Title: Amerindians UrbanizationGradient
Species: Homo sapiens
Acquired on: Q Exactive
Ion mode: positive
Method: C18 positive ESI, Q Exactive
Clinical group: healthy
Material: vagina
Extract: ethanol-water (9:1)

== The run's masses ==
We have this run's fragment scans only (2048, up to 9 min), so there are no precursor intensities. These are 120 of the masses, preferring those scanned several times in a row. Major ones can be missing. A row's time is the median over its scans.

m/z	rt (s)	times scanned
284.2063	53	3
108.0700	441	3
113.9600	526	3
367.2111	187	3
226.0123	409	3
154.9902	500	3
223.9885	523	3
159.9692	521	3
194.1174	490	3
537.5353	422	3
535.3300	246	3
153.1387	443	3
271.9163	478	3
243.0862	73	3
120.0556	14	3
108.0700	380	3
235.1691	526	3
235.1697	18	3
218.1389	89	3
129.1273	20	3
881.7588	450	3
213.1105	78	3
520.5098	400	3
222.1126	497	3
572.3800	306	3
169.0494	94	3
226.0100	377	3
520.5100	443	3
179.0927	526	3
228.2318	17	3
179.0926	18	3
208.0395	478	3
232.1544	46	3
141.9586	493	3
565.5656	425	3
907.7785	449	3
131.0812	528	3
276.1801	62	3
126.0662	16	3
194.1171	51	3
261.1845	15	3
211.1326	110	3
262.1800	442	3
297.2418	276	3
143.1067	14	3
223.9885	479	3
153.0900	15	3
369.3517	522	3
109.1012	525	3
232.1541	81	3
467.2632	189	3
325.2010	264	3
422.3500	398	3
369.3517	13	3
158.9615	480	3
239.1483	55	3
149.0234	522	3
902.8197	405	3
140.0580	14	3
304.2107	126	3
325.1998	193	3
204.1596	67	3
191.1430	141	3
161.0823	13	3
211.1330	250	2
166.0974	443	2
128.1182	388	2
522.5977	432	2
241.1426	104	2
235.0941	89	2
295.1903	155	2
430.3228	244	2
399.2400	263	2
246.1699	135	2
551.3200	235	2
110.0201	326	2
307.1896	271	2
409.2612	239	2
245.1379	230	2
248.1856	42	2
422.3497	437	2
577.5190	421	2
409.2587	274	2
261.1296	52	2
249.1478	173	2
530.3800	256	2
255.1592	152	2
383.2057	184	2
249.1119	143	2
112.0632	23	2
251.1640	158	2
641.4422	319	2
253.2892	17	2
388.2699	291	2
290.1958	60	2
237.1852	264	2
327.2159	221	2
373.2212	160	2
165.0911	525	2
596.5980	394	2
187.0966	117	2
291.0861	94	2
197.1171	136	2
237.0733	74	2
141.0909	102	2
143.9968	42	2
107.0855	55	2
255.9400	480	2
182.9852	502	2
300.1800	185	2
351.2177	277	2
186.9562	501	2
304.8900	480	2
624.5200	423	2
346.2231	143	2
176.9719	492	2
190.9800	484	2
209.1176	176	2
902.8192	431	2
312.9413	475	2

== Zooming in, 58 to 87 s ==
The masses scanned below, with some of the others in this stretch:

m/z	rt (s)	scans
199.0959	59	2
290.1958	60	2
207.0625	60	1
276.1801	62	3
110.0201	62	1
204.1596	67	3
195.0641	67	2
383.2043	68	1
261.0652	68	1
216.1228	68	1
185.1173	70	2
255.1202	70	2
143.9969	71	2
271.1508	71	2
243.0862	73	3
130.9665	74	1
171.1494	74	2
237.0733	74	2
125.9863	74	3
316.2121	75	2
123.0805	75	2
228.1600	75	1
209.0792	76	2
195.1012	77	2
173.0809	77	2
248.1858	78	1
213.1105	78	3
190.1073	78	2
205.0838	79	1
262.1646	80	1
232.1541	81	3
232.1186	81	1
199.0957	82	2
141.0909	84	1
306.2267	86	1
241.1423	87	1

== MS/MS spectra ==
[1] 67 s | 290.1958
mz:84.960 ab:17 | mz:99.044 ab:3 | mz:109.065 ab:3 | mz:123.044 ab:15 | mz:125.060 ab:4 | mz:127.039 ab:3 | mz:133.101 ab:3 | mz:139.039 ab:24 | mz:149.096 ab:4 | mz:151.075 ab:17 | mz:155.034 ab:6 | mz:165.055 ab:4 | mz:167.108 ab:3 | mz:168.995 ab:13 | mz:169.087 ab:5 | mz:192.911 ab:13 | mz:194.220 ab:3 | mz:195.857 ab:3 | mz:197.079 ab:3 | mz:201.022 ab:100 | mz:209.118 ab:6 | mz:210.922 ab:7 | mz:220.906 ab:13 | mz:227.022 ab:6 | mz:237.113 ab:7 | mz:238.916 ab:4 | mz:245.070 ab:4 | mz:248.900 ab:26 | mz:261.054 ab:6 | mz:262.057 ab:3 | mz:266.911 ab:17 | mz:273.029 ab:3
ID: Best ion formula, uncertain: C14H28NO5+. This spectrum alone may not be enough to confirm it. Much of the strong signal is not assigned to this ion.

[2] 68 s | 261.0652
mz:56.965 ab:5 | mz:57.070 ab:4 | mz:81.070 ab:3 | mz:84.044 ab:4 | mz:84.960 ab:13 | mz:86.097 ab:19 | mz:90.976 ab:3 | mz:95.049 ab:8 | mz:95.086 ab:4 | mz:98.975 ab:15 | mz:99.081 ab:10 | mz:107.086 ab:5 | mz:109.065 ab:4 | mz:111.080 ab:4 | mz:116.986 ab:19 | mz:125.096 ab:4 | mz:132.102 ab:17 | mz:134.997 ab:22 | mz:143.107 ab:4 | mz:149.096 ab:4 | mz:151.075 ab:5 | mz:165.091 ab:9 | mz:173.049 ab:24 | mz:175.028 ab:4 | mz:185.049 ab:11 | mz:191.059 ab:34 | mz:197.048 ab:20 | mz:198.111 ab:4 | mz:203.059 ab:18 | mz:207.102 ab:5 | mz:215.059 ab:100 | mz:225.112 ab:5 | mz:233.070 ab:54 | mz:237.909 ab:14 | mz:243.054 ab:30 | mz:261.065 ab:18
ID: Reads as metal adduct ion. Estimated probability 0.63.

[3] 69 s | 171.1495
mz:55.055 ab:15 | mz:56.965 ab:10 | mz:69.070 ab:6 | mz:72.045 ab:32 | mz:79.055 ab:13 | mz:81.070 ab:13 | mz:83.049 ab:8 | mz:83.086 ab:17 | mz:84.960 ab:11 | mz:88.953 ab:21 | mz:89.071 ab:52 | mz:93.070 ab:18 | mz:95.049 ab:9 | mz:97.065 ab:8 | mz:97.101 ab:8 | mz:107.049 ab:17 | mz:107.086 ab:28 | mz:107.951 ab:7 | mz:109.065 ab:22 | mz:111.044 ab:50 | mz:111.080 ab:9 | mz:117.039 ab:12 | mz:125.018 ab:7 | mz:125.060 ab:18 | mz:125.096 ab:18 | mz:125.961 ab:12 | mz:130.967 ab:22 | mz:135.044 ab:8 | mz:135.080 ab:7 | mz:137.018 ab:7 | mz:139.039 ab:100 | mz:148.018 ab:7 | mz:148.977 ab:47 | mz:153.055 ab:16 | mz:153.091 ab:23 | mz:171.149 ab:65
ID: Best ion formula, uncertain: C9H19N2O+. Much of the strong signal is not assigned to this ion.

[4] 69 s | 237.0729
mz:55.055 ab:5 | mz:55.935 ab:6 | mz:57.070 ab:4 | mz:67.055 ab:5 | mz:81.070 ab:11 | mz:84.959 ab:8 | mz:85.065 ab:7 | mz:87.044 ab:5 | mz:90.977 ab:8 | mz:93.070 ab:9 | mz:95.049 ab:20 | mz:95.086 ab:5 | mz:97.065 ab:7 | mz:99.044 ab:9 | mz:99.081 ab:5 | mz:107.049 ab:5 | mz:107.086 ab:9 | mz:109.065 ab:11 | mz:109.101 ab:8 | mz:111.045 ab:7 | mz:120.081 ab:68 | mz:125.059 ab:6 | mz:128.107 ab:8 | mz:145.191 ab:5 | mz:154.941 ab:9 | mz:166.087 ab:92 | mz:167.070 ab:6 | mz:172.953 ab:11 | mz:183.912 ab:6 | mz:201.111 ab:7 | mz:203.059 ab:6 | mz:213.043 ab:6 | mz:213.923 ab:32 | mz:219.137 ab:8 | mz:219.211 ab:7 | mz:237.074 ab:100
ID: By mass alone: 111.045 C6H7O2+, 109.101 C8H13+, 107.086 C8H11+, 99.081 C6H11O+, 99.044 C5H7O2+, 95.086 C7H11+, 95.049 C6H7O+, 93.070 C7H9+, 87.044 C4H7O2+, 81.070 C6H9+, 67.055 C5H7+, 55.055 C4H7+.

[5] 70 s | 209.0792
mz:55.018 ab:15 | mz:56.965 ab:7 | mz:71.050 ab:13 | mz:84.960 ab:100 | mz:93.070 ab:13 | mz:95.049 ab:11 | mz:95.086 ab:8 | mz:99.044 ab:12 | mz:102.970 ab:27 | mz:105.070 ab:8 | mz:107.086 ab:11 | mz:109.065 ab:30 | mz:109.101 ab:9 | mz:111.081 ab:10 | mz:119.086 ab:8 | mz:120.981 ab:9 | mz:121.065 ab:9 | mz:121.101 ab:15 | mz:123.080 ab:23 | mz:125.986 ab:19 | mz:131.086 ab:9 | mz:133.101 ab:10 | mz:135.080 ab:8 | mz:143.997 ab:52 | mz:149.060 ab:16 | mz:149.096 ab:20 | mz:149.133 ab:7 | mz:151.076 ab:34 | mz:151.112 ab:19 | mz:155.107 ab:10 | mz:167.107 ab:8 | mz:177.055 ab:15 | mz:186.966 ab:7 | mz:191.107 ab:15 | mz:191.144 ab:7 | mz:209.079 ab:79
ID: Composition C9H14NaO4+; not identified further. This ion alone may not settle the call.

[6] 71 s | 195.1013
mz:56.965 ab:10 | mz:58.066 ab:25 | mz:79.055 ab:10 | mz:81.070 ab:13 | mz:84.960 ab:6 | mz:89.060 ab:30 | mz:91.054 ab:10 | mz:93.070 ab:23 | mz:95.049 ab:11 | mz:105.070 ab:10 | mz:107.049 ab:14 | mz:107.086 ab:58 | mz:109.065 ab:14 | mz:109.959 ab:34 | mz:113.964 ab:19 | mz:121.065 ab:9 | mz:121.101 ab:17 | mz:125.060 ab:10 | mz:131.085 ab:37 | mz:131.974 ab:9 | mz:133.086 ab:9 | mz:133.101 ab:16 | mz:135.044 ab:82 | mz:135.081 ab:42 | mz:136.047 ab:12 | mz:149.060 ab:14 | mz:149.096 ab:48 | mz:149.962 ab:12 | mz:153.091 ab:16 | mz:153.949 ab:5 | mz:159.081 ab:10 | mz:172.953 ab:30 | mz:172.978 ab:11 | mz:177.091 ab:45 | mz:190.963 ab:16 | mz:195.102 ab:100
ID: Likely formula C11H14O3 ([M+H]+, ion C11H15O3+). Estimated probability 0.82.
Peaks: m/z 195.102 precursor | m/z 177.091 C11H13O2+ (loss of H2O) | m/z 159.081 C11H11O+ (loss of 2 H2O) | m/z 153.091 C9H13O2+ (loss of C2H2O) | m/z 149.096 C10H13O+ (loss of CH2O2) | m/z 149.060 C9H9O2+ (loss of C2H6O) | m/z 135.044 C8H7O2+ (loss of C3H8O) | m/z 131.085 C10H11+ (loss of CH2O2 + H2O) | m/z 125.060 C7H9O2+ (loss of C4H6O) | m/z 121.065 C8H9O+ (loss of C3H6O2) | m/z 109.065 C7H9O+ (loss of C4H6O2) | m/z 107.086 C8H11+ (loss of C3H4O3) | m/z 107.049 C7H7O+ (loss of C4H8O2) | m/z 105.070 C8H9+ (loss of C3H6O3) | m/z 95.049 C6H7O+ (loss of C5H8O2) | m/z 93.070 C7H9+ (loss of C4H6O3) | m/z 91.054 C7H7+ (loss of C4H8O3) | m/z 81.070 C6H9+ (loss of C5H6O3) | m/z 79.055 C6H7+ (loss of C5H8O3)

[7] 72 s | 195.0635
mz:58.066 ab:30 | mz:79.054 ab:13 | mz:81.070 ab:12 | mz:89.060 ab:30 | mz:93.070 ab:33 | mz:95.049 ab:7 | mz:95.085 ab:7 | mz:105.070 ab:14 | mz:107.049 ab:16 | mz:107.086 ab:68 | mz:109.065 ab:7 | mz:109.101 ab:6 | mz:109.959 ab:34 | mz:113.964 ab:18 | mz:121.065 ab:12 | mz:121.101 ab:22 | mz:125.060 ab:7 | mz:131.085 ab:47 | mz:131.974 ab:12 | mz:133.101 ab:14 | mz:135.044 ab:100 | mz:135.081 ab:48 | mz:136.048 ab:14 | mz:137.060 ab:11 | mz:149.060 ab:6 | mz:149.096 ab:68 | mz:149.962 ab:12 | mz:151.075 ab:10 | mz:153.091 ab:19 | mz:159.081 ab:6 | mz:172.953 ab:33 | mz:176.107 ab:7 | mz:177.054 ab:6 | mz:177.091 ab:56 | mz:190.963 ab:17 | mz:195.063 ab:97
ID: Best ion formula, uncertain: C8H12NaO4+. A better scan would help confirm this.

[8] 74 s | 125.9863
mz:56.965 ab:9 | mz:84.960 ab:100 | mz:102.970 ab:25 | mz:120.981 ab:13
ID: Probably not a sample metabolite as such: calcium adduct ion, CaC3H4NO2+. Estimated probability 0.65.

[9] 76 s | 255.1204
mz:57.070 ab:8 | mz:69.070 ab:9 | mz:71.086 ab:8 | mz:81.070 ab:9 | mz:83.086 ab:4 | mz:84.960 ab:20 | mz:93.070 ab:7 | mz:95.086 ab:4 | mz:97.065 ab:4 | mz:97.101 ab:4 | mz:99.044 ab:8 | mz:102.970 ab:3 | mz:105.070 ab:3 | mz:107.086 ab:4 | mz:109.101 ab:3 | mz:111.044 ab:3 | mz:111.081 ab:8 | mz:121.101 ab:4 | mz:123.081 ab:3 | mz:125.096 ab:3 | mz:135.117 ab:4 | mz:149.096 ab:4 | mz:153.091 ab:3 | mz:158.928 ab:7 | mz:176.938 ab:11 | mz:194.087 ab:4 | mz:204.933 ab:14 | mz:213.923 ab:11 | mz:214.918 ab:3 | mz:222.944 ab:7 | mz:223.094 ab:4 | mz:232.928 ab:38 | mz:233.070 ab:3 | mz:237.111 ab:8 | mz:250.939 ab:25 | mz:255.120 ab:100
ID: Best ion formula, uncertain: C11H20NaO5+. Much of the strong signal is not assigned to this ion.

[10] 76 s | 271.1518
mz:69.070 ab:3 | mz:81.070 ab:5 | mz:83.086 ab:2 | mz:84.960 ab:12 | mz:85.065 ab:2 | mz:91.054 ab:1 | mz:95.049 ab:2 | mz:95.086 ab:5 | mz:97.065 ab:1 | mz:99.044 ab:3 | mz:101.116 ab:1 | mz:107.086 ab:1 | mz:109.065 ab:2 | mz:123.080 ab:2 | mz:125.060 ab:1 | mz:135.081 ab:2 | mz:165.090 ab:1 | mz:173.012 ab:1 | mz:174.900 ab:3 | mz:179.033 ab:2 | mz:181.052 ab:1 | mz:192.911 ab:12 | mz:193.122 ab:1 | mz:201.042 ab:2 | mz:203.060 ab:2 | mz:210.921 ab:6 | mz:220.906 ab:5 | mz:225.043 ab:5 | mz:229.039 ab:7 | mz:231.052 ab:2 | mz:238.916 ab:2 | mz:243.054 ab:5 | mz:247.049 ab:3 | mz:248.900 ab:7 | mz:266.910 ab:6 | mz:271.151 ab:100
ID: Best ion formula, uncertain: C12H24NaO5+.

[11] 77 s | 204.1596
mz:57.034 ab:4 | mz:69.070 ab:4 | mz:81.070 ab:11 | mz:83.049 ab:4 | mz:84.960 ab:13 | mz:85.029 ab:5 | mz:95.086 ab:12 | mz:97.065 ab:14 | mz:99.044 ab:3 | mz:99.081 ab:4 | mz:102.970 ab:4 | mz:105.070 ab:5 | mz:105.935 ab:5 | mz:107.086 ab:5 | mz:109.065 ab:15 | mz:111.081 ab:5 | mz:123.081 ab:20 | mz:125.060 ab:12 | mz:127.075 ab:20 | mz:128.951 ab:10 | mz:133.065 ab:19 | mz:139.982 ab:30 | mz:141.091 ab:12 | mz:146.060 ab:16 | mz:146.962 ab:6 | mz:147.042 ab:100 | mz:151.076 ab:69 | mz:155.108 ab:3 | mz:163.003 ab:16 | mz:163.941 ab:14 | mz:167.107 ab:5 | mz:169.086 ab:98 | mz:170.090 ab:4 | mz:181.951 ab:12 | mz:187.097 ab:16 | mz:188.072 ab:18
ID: Likely formula C10H18O3 ([M+NH4]+, ion C10H22NO3+). Much of the strong signal is not assigned to this ion.

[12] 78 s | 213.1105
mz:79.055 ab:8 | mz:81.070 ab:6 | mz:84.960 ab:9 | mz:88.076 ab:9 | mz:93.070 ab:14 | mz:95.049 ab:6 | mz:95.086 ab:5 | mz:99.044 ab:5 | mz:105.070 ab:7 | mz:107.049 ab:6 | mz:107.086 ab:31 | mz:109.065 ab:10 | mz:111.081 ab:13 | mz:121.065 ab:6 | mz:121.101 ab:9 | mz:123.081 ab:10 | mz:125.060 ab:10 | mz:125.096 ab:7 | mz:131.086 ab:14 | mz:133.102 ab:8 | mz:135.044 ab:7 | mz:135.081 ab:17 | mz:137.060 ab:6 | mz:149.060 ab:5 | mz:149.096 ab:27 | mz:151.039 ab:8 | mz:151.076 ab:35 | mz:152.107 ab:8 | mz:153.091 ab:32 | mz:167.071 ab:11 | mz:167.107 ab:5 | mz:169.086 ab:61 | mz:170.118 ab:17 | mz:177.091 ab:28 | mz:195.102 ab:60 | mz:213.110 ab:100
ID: Best ion formula, uncertain: C9H18NaO4+. This spectrum alone may not be enough to confirm it.

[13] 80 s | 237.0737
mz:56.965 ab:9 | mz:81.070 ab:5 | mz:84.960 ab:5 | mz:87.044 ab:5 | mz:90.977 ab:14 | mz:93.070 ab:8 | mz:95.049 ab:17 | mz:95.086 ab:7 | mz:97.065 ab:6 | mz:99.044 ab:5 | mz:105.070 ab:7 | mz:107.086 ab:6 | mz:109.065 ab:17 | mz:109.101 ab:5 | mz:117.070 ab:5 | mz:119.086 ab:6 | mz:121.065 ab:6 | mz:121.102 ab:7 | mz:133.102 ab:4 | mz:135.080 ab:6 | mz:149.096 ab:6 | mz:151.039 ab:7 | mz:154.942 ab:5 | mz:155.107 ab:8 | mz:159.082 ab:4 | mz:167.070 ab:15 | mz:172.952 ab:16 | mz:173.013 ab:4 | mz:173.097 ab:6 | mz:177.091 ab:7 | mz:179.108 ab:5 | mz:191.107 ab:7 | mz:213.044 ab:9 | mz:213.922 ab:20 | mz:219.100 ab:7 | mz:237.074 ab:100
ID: Likely formula C10H14O5 ([M+Na]+, ion C10H14NaO5+). A better scan would help confirm this. Estimated probability 0.90.
Peaks: m/z 237.074 precursor | m/z 167.070 C9H11O3+ (loss of CH3NaO2) | m/z 151.039 C8H7O3+ | m/z 121.065 C8H9O+ (loss of C2H5NaO4) | m/z 119.086 C9H11+ (loss of CH3NaO5) | m/z 117.070 C9H9+ | m/z 109.101 C8H13+ (loss of C2HNaO5) | m/z 109.065 C7H9O+ (loss of C3H5NaO4) | m/z 107.086 C8H11+ (loss of C2H3NaO5) | m/z 105.070 C8H9+ (loss of C2H5NaO5) | m/z 99.044 C5H7O2+ (loss of C5H7NaO3) | m/z 97.065 C6H9O+ (loss of C4H5NaO4) | m/z 95.086 C7H11+ (loss of C3H3NaO5) | m/z 95.049 C6H7O+ (loss of C4H7NaO4) | m/z 93.070 C7H9+ (loss of C3H5NaO5) | m/z 87.044 C4H7O2+ (loss of C6H7NaO3) | m/z 81.070 C6H9+ (loss of C4H5NaO5)

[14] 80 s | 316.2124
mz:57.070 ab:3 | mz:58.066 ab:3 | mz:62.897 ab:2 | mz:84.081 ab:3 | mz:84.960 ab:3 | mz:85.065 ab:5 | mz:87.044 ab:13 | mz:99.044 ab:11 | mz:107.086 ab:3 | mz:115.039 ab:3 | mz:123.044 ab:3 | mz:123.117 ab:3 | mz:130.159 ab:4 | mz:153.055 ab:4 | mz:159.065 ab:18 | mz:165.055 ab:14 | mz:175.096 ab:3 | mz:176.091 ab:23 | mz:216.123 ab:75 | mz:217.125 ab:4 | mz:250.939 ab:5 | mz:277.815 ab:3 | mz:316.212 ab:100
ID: Tentatively COC(=O)CCC(=O)OCCN1C(C)(C)CC(O)CC1(C)C (C16H29NO5, [M+H]+). Estimated probability 0.61.
Possible structures for C16H29NO5 [M+H]+ (probability): 61% COC(=O)CCC(=O)OCCN1C(C)(C)CC(O)CC1(C)C | 6% C=C(CC(=O)OC)OOCCN1C(C)(C)CC(O)CC1(C)C | 3% COC(=O)CCC(=O)OCCN1C(C)(C)CCC(O)C1(C)C | 30% not listed
Peaks: m/z 316.212 precursor | m/z 216.123 C10H18NO4+ (loss of C6H12O) | m/z 176.091 C7H14NO4+ (loss of C9H16O) | m/z 175.096 C8H15O4+ (loss of C8H15NO) | m/z 165.055 C9H9O3+ | m/z 159.065 C7H11O4+ (loss of C9H19NO) | m/z 153.055 C8H9O3+ | m/z 130.159 C8H20N+ (loss of C8H10O5) | m/z 123.117 C9H15+ (loss of C7H15NO5) | m/z 115.039 C5H7O3+ | m/z 99.044 C5H7O2+ | m/z 87.044 C4H7O2+ | m/z 85.065 C5H9O+

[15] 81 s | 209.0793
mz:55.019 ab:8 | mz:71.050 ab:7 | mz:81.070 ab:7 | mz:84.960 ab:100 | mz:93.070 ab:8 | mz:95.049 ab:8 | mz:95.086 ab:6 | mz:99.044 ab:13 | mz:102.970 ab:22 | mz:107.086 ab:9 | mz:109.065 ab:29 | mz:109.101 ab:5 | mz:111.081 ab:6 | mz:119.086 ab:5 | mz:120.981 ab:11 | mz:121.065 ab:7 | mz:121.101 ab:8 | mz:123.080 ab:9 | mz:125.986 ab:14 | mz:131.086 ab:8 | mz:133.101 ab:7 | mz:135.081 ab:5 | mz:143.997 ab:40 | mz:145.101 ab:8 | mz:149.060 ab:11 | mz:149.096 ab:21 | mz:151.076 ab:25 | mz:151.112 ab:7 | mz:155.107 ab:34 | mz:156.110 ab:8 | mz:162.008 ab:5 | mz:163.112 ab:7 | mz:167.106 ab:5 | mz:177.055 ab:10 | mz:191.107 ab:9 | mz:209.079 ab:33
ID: Composition C9H14NaO4+; not identified further. This ion alone may not settle the call. Much of the strong signal is not assigned to this ion.

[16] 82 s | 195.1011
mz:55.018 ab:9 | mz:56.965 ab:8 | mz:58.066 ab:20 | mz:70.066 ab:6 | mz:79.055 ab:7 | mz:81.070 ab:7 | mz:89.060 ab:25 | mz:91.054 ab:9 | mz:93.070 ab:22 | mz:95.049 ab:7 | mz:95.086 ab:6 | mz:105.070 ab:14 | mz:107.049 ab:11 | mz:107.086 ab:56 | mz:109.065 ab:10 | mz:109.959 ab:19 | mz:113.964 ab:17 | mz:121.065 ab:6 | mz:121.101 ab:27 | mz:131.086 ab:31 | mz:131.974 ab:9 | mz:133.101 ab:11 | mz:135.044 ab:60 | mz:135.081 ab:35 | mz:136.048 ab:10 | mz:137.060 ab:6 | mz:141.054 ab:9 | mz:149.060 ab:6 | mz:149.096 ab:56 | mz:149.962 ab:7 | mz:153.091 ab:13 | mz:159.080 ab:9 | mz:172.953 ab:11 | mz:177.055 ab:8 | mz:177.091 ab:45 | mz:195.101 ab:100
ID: Likely formula C11H14O3 ([M+H]+, ion C11H15O3+). Estimated probability 0.82.
Peaks: m/z 195.101 precursor | m/z 177.091 C11H13O2+ (loss of H2O) | m/z 159.080 C11H11O+ (loss of 2 H2O) | m/z 153.091 C9H13O2+ (loss of C2H2O) | m/z 149.096 C10H13O+ (loss of CH2O2) | m/z 149.060 C9H9O2+ (loss of C2H6O) | m/z 141.054 C7H9O3+ (loss of C4H6) | m/z 137.060 C8H9O2+ (loss of C3H6O) | m/z 135.044 C8H7O2+ (loss of C3H8O) | m/z 131.086 C10H11+ (loss of CH2O2 + H2O) | m/z 121.065 C8H9O+ (loss of C3H6O2) | m/z 109.065 C7H9O+ (loss of C4H6O2) | m/z 107.086 C8H11+ (loss of C3H4O3) | m/z 107.049 C7H7O+ (loss of C4H8O2) | m/z 105.070 C8H9+ (loss of C3H6O3) | m/z 95.086 C7H11+ (loss of C4H4O3) | m/z 95.049 C6H7O+ (loss of C5H8O2) | m/z 93.070 C7H9+ (loss of C4H6O3) | m/z 91.054 C7H7+ (loss of C4H8O3) | m/z 81.070 C6H9+ (loss of C5H6O3) | m/z 79.055 C6H7+ (loss of C5H8O3) | m/z 55.018 C3H3O+ (loss of C8H12O2)

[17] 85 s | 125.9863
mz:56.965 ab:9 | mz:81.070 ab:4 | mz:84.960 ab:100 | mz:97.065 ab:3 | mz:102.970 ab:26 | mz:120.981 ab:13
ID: Probably not a sample metabolite as such: calcium adduct ion, CaC3H4NO2+. Estimated probability 0.65.

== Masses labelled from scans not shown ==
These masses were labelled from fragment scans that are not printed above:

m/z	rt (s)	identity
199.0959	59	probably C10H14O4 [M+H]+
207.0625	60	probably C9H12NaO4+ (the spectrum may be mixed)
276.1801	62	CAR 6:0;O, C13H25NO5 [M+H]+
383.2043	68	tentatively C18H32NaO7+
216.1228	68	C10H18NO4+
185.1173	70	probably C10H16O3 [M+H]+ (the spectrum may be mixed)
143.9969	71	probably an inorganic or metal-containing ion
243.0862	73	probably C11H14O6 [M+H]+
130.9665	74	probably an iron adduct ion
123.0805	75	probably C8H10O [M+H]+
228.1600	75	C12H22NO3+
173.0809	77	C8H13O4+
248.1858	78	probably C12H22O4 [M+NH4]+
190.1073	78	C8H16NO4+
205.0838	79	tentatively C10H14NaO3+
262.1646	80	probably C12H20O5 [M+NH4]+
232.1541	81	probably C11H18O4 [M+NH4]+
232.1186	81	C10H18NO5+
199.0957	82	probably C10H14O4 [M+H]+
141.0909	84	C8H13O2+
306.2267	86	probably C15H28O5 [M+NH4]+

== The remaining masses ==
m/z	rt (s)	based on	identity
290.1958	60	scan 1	tentatively C14H28NO5+ (the spectrum may be mixed)
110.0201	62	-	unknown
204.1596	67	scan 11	probably C10H18O3 [M+NH4]+ (the spectrum may be mixed)
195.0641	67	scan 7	tentatively C8H12NaO4+
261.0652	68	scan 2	probably a metal adduct ion
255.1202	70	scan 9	tentatively C11H20NaO5+ (the spectrum may be mixed)
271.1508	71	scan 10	tentatively C12H24NaO5+
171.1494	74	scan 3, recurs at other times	tentatively C9H19N2O+ (the spectrum may be mixed) (perhaps background, or a peak's tail)
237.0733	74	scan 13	probably C10H14O5 [M+Na]+
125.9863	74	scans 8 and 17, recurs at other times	probably a calcium adduct ion (perhaps background, or a peak's tail)
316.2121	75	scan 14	tentatively COC(=O)CCC(=O)OCCN1C(C)(C)CC(O)CC1(C)C, C16H29NO5 [M+H]+, usually a lab contaminant
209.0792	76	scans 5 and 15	probably C9H14NaO4+
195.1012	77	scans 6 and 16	probably C11H14O3 [M+H]+
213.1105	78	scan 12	tentatively C9H18NaO4+
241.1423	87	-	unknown